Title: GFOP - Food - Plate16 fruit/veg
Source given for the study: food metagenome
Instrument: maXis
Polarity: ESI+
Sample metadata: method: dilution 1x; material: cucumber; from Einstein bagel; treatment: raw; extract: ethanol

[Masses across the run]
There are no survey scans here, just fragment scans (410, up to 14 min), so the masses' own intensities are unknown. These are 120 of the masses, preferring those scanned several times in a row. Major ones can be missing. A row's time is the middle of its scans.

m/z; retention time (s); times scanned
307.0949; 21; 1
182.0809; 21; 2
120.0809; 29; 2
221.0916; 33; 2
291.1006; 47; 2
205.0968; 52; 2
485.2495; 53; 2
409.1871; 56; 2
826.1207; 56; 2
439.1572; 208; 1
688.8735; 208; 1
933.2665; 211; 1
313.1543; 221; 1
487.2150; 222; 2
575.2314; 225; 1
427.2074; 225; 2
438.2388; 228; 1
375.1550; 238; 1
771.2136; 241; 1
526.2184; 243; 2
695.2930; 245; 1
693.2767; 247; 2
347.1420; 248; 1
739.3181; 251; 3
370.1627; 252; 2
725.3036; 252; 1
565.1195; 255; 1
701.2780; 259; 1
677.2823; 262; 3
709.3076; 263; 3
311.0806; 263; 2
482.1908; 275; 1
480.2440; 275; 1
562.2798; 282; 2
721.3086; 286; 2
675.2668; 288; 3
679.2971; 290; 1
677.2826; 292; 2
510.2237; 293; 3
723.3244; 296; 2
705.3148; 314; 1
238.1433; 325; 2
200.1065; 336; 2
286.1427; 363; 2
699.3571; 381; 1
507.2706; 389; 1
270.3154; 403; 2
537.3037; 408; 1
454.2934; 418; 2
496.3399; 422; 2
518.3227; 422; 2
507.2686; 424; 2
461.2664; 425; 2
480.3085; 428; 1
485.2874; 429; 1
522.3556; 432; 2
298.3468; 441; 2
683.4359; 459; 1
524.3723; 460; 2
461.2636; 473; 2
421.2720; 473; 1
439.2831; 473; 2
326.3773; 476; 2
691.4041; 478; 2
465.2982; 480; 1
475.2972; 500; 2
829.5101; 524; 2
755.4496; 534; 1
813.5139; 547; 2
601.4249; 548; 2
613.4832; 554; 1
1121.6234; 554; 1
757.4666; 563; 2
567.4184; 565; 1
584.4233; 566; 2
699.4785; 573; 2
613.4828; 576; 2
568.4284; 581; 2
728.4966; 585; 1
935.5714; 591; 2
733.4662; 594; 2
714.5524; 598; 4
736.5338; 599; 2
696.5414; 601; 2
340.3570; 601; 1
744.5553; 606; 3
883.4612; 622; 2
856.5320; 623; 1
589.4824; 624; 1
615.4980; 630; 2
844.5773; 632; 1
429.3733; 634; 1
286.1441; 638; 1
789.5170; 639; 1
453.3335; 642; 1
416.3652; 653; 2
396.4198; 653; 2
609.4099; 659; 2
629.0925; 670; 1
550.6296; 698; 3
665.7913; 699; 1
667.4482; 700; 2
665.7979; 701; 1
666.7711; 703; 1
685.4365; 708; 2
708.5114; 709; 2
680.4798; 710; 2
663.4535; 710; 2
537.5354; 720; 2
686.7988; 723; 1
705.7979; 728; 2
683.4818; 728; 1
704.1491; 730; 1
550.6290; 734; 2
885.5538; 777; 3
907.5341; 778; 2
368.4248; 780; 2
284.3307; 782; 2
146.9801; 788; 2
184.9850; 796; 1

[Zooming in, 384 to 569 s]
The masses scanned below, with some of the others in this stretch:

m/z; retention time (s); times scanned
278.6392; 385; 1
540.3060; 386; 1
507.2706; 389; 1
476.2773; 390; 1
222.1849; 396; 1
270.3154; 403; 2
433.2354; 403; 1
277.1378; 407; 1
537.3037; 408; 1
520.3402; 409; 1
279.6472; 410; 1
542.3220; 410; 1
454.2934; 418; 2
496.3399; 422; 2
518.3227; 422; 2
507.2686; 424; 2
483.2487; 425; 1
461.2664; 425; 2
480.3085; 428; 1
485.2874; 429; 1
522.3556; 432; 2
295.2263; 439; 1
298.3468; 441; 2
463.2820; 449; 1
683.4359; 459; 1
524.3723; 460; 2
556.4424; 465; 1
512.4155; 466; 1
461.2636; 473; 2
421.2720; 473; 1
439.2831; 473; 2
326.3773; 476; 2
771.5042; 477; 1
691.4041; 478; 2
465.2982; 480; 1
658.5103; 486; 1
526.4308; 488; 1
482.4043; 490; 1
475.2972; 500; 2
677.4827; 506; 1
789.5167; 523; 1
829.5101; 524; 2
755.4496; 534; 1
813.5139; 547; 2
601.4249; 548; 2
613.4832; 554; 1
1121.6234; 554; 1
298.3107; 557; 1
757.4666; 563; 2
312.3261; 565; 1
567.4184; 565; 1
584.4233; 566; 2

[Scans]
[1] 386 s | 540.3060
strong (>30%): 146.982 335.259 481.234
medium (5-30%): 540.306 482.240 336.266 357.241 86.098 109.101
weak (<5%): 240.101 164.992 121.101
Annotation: A weak lead: LPC 18:3, C26H48NO7P, [M+Na]+.
Peaks:
- 540.306 = C26H48NNaO7P+ precursor
- 481.234 = C23H39NaO7P+ (loss of C3H9N)
- 335.259 = C21H35O3+
- 164.992 = C2H7NaO5P+
- 146.982 = C2H5NaO4P+
- 121.101 = C9H13+
- 109.101 = C8H13+

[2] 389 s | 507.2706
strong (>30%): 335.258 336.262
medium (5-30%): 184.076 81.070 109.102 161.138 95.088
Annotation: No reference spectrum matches. Ranked ion formulas (unconfirmed): C26H39N2O8+ 0.09. By mass alone: 81.070 C6H9+.

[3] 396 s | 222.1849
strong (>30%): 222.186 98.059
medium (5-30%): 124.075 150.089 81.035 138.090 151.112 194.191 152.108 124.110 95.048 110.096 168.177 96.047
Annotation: Likely the lipid FA 10:2 amide of pyrrolidine (C14H23NO, [M+H]+).
Peaks:
- 222.186 = C14H24NO+ precursor
- 194.191 = C13H24N+ (loss of CO)
- 152.108 = C9H14NO+ (loss of C5H10)
- 151.112 = C10H15O+ (loss of C4H9N)
- 124.075 = C7H10NO+ (loss of C7H14)
- 110.096 = C7H12N+ (loss of C7H12O)
- 98.059 = C5H8NO+ (loss of C9H16)
- 95.048 = C6H7O+ (loss of C8H17N)

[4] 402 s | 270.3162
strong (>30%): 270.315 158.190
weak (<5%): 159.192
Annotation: Ion formula probably C18H40N+. Likely class: Organonitrogen compounds.
Peaks:
- 270.315 = C18H40N+ precursor
- 158.190 = C10H24N+ (loss of C8H16)

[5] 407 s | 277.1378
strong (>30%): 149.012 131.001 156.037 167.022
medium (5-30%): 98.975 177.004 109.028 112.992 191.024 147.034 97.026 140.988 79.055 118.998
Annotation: Probably not a sample metabolite as such: calcium adduct ion, CaC11H27NO2S+.

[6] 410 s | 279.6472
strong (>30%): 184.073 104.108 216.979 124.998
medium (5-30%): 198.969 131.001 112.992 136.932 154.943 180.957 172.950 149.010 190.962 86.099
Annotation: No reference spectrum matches. No formula scored well.

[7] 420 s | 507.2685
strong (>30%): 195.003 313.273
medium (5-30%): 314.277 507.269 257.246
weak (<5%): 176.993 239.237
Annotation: Likely the lipid LPG 16:0 (C22H45O9P, [M+Na]+).
Peaks:
- 507.269 = C22H45NaO9P+ precursor
- 313.273 = C19H37O3+ (loss of C3H8NaO6P)
- 257.246 = C16H33O2+
- 239.237 = C16H31O+
- 195.003 = C3H9NaO6P+
- 176.993 = C3H7NaO5P+

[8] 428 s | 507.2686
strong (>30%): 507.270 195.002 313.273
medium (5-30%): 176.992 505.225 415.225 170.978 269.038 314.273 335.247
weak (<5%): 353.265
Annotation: The ion is C22H45NaO9P+.
Peaks:
- 507.270 = C22H45NaO9P+ precursor
- 415.225 = C21H36O6P+
- 353.265 = C19H38NaO4+ (loss of C3H7O5P)
- 313.273 = C19H37O3+ (loss of C3H8NaO6P)
- 176.992 = C3H7NaO5P+

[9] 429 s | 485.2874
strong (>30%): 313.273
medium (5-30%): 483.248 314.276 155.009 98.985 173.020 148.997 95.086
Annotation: Likely the lipid LPG 16:0 (C22H45O9P, [M+H]+). This ion alone may not settle the call.
Peaks:
- 313.273 = C19H37O3+ (loss of C3H9O6P)
- 155.009 = C3H8O5P+
- 98.985 = H4O4P+
- 95.086 = C7H11+

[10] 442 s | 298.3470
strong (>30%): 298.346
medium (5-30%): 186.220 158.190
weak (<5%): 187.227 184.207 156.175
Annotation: The ion is C20H44N+.

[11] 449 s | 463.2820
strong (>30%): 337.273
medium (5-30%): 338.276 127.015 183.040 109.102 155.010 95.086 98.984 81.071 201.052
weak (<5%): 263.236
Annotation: Tentatively CCCCCC=CCC=CCCCCCCCC(=O)OCC(O)COP(=O)(O)OCC or a related isomer (C23H43O7P, [M+H]+).
Peaks:
- 337.273 = C21H37O3+ (loss of C2H7O4P)
- 263.236 = C18H31O+
- 201.052 = C5H14O6P+
- 155.010 = C3H8O5P+
- 127.015 = C2H8O4P+
- 98.984 = H4O4P+
- 95.086 = C7H11+
Candidates for C23H43O7P [M+H]+, with the chance of each:
- CCCCCC=CCC=CCCCCCCCC(=O)OCC(O)COP(=O)(O)OCC 0.41
- CCCCCC=CCC=CCCCCCCCC(=O)OC(CO)COP(=O)(O)OCC (in silico) 0.05
- none of these 0.54

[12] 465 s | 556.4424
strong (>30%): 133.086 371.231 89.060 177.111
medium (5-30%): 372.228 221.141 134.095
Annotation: [M+NH4]+ of C28H58O9; probably Octaethylene glycol monododecyl ether, CCCCCCCCCCCCOCCOCCOCCOCCOCCOCCOCCOCCO or a near isomer. Likely class: Organooxygen compounds.
Peaks:
- 221.141 = C13H19NO2+•
- 177.111 = C8H17O4+
- 133.086 = C6H13O3+
- 89.060 = C4H9O2+

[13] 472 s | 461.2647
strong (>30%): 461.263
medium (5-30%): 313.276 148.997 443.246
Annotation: The ion is C21H43NaO7P+. This scan alone may not settle the call.

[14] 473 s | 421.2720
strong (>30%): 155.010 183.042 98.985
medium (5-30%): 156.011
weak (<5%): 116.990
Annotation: Ion formula probably C21H42O6P+.
Peaks:
- 183.042 = C5H12O5P+
- 155.010 = C3H8O5P+
- 98.985 = H4O4P+

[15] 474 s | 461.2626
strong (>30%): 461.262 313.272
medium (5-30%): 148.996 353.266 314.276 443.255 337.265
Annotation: Tentatively CCCCCCCCCCCCCCCC(=O)OCC(O)COP(=O)(O)OCC or a related isomer (C21H43O7P, [M+Na]+). Likely class: Glycerophospholipids.
Peaks:
- 461.262 = C21H43NaO7P+ precursor
- 443.255 = C21H41NaO6P+ (loss of H2O)
- 353.266 = C19H38NaO4+ (loss of C2H5O3P)
- 313.272 = C19H37O3+ (loss of C2H6NaO4P)

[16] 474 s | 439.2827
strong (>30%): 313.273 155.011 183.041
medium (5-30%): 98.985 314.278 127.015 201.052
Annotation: Elutes with scan 15, and the two masses fit one molecule, C21H43O7P, as [M+Na]+ there and [M+H]+ here. Tentatively CCCCCCCCCCCCCCCC(=O)OCC(O)COP(=O)(O)OCC or a related isomer (C21H43O7P, [M+H]+).
Peaks:
- 313.273 = C19H37O3+ (loss of C2H7O4P)
- 201.052 = C5H14O6P+
- 183.041 = C5H12O5P+
- 155.011 = C3H8O5P+
- 127.015 = C2H8O4P+
- 98.985 = H4O4P+

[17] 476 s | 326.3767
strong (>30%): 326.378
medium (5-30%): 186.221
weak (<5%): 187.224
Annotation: Didecyl-dimethylammonium, CCCCCCCCCC[N+](C)(C)CCCCCCCCCC or a close isomer (C22H48N, [M]+).
Peaks:
- 326.378 = C22H48N+ precursor
- 186.221 = C12H28N+ (loss of C10H20)

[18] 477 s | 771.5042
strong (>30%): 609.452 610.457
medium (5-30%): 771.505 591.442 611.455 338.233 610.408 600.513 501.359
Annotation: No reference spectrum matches. No formula scored well. Precursor loses C6H10O5 to 609.452, C6H12O6 to 591.442.

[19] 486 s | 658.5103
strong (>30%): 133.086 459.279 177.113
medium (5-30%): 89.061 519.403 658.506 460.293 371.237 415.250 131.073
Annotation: C33H72NO11+; most likely C33H68O11 as [M+NH4]+. No structure assigned. Likely class: Organooxygen compounds.
Peaks:
- 658.506 = C33H72NO11+ precursor
- 459.279 = C20H43O11+ (loss of C13H29N)
- 177.113 = C8H17O4+
- 133.086 = C6H13O3+
- 89.061 = C4H9O2+
Candidates for C33H68O11 [M+NH4]+, with the chance of each:
- CCCCCCCCCCCC(C)OCCOCCOCCOCCOCCOCCOCCOCCOCCOCCO 0.13
- C13-Alcohol-10-ethoxylate, CCCCCCCCCCCCCOCCOCCOCCOCCOCCOCCOCCOCCOCCOCCO 0.11
- none of these 0.76

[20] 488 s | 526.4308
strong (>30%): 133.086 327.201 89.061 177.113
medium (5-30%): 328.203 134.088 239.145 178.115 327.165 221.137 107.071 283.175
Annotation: C27H60NO8+; most likely C27H56O8 as [M+NH4]+. No structure assigned. Likely class: Organooxygen compounds.
Peaks:
- 327.201 = C14H31O8+ (loss of C13H29N)
- 283.175 = C12H27O7+
- 107.071 = C4H11O3+
Candidates for C27H56O8 [M+NH4]+, with the chance of each:
- CCCCCCCCCCCCCOCCOCCOCCOCCOCCOCCOCCO 0.19
- CCCCCCCCCCCC(C)OCCOCCOCCOCCOCCOCCOCCO (in silico) 0.10
- none of these 0.71

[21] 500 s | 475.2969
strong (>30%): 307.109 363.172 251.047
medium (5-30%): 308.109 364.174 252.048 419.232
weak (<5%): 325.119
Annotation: C28H44O4P+; most likely C28H43O4P as [M+H]+. No structure assigned. Likely class: Organic phosphoric acids and derivatives.
Peaks:
- 363.172 = C20H28O4P+ (loss of C8H16)
- 307.109 = C16H20O4P+ (loss of C12H24)
- 251.047 = C12H12O4P+

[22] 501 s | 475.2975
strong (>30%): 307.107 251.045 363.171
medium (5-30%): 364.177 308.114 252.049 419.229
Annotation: Ion formula probably C28H44O4P+. This scan alone may not settle the call.

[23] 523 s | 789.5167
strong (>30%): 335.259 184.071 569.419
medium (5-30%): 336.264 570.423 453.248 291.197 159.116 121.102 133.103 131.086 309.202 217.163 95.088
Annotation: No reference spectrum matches. No formula scored well. By mass alone: 159.116 C12H15+, 131.086 C10H11+, 121.102 C9H13+.

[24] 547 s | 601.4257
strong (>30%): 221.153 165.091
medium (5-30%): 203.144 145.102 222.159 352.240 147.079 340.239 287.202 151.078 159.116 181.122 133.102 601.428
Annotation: The ion is C40H57O4+.
Peaks:
- 601.428 = C40H57O4+ precursor
- 352.240 = C24H32O2+•
- 340.239 = C23H32O2+•
- 287.202 = C19H27O2+
- 221.153 = C14H21O2+
- 203.144 = C14H19O+
- 181.122 = C11H17O2+
- 165.091 = C10H13O2+
- 159.116 = C12H15+
- 145.102 = C11H13+
- 133.102 = C10H13+

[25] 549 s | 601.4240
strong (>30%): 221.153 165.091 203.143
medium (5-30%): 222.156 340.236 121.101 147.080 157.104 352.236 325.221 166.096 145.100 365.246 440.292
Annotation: Ion formula probably C40H57O4+.
Peaks:
- 440.292 = C28H40O4+•
- 365.246 = C25H33O2+
- 221.153 = C14H21O2+
- 203.143 = C14H19O+
- 165.091 = C10H13O2+
- 147.080 = C10H11O+
- 121.101 = C9H13+

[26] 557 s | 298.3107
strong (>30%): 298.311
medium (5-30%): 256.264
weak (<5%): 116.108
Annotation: C19H40NO+; most likely C19H39NO as [M+H]+. No structure assigned.
Peaks:
- 298.311 = C19H40NO+ precursor
- 256.264 = C16H34NO+ (loss of C3H6)

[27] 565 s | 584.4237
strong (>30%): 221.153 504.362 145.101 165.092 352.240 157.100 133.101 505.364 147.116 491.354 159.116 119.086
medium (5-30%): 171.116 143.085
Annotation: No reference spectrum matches. No formula scored well. By mass alone: 171.116 C13H15+, 157.100 C12H13+, 147.116 C11H15+, 145.101 C11H13+, 143.085 C11H11+, 133.101 C10H13+, 119.086 C9H11+.

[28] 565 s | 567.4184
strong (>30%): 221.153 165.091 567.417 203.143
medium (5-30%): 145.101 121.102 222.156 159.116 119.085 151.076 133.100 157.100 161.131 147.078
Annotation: C40H55O2+; most likely C40H54O2 as [M+H]+. No structure assigned.
Peaks:
- 567.417 = C40H55O2+ precursor
- 221.153 = C14H21O2+
- 203.143 = C14H19O+
- 165.091 = C10H13O2+
- 159.116 = C12H15+
- 151.076 = C9H11O2+
- 145.101 = C11H13+
- 119.085 = C9H11+
Candidates for C40H54O2 [M+H]+, with the chance of each:
- Diatoxanthin, CC(C#CC1=C(C)CC(O)CC1(C)C)=CC=CC(C)=CC=CC=C(C)C=CC=C(C)C=CC1=C(C)CC(O)CC1(C)C 0.07
- CC(C#CC1=C(C)CCCC1(C)C)=CC=CC(C)=CC=CC=C(C)C=CC=C(C)C=CC12OC(CC1(C)C)CC2(C)O (in silico) 0.03
- none of these 0.90

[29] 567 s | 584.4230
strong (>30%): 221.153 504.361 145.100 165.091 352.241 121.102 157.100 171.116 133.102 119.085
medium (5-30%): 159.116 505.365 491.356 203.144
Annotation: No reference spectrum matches. No formula scored well. By mass alone: 159.116 C12H15+, 133.102 C10H13+, 121.102 C9H13+.

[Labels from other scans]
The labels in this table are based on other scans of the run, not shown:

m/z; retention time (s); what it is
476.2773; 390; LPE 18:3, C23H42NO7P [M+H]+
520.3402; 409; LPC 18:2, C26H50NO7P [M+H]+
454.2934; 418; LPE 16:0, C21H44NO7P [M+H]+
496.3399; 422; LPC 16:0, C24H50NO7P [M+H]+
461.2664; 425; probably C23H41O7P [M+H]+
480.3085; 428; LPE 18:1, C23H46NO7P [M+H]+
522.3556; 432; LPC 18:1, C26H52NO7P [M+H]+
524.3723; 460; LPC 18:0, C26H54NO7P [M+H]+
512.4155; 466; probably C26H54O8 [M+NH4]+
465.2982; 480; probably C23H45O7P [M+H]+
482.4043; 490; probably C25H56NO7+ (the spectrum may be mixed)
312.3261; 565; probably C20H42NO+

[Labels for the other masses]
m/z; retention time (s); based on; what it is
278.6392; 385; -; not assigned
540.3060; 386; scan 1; tentatively LPC 18:3, C26H48NO7P [M+Na]+
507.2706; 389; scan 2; not assigned
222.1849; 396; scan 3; likely FA 10:2 amide of pyrrolidine, C14H23NO [M+H]+
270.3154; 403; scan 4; tentatively C18H40N+
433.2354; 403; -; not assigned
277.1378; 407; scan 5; probably a calcium adduct ion
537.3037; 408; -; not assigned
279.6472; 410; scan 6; not assigned
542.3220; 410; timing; probably [M+Na]+ of the molecule that gives 520.3402 (LPC 18:2)
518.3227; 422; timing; probably [M+Na]+ of the molecule that gives 496.3399 (LPC 16:0)
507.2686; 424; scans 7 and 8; likely LPG 16:0, C22H45O9P [M+Na]+
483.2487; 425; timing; probably [M+Na]+ of the molecule that gives 461.2664 (C23H41O7P)
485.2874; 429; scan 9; likely LPG 16:0, C22H45O9P [M+H]+
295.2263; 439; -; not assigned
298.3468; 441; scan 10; probably C20H44N+
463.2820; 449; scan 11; tentatively CCCCCC=CCC=CCCCCCCCC(=O)OCC(O)COP(=O)(O)OCC or an isomer, C23H43O7P [M+H]+
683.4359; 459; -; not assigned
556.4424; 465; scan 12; likely Octaethylene glycol monododecyl ether or an isomer, C28H58O9 [M+NH4]+, usually a lab contaminant
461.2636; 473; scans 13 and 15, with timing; probably [M+Na]+ of the molecule that gives 439.2831 (tentatively CCCCCCCCCCCCCCCC(=O)OCC(O)COP(=O)(O)OCC or an isomer)
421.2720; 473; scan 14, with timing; probably [M+H-H2O]+ of the molecule that gives 439.2831 (tentatively CCCCCCCCCCCCCCCC(=O)OCC(O)COP(=O)(O)OCC or an isomer)
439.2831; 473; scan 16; tentatively CCCCCCCCCCCCCCCC(=O)OCC(O)COP(=O)(O)OCC or an isomer, C21H43O7P [M+H]+
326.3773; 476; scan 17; Didecyl-dimethylammonium or an isomer, C22H48N [M]+, usually a lab contaminant
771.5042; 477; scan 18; not assigned
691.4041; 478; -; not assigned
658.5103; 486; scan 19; probably C33H68O11 [M+NH4]+
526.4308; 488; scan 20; probably C27H56O8 [M+NH4]+
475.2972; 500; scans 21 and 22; probably C28H43O4P [M+H]+
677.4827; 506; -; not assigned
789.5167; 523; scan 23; not assigned
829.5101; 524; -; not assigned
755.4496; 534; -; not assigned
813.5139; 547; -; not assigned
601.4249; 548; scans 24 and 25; C40H57O4+
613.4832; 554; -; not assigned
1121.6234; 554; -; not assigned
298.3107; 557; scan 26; probably C19H39NO [M+H]+
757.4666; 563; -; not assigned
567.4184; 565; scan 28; probably C40H54O2 [M+H]+
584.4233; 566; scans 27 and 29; not assigned

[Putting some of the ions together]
- At 409 s, 2 masses probably come from one molecule, LPC 18:2 (C26H50NO7P): 520.3402 [M+H]+ and 542.3220 [M+Na]+.
- At 422 s, 2 masses probably come from one molecule, LPC 16:0 (C24H50NO7P): 496.3399 [M+H]+ and 518.3227 [M+Na]+.
- At 425 s, 2 masses probably come from one molecule, C23H41O7P: 461.2664 [M+H]+ and 483.2487 [M+Na]+.
- At 473 s, 3 masses probably come from one molecule, tentatively CCCCCCCCCCCCCCCC(=O)OCC(O)COP(=O)(O)OCC or an isomer (C21H43O7P): 439.2831 [M+H]+, 461.2636 [M+Na]+ and 421.2720 [M+H-H2O]+.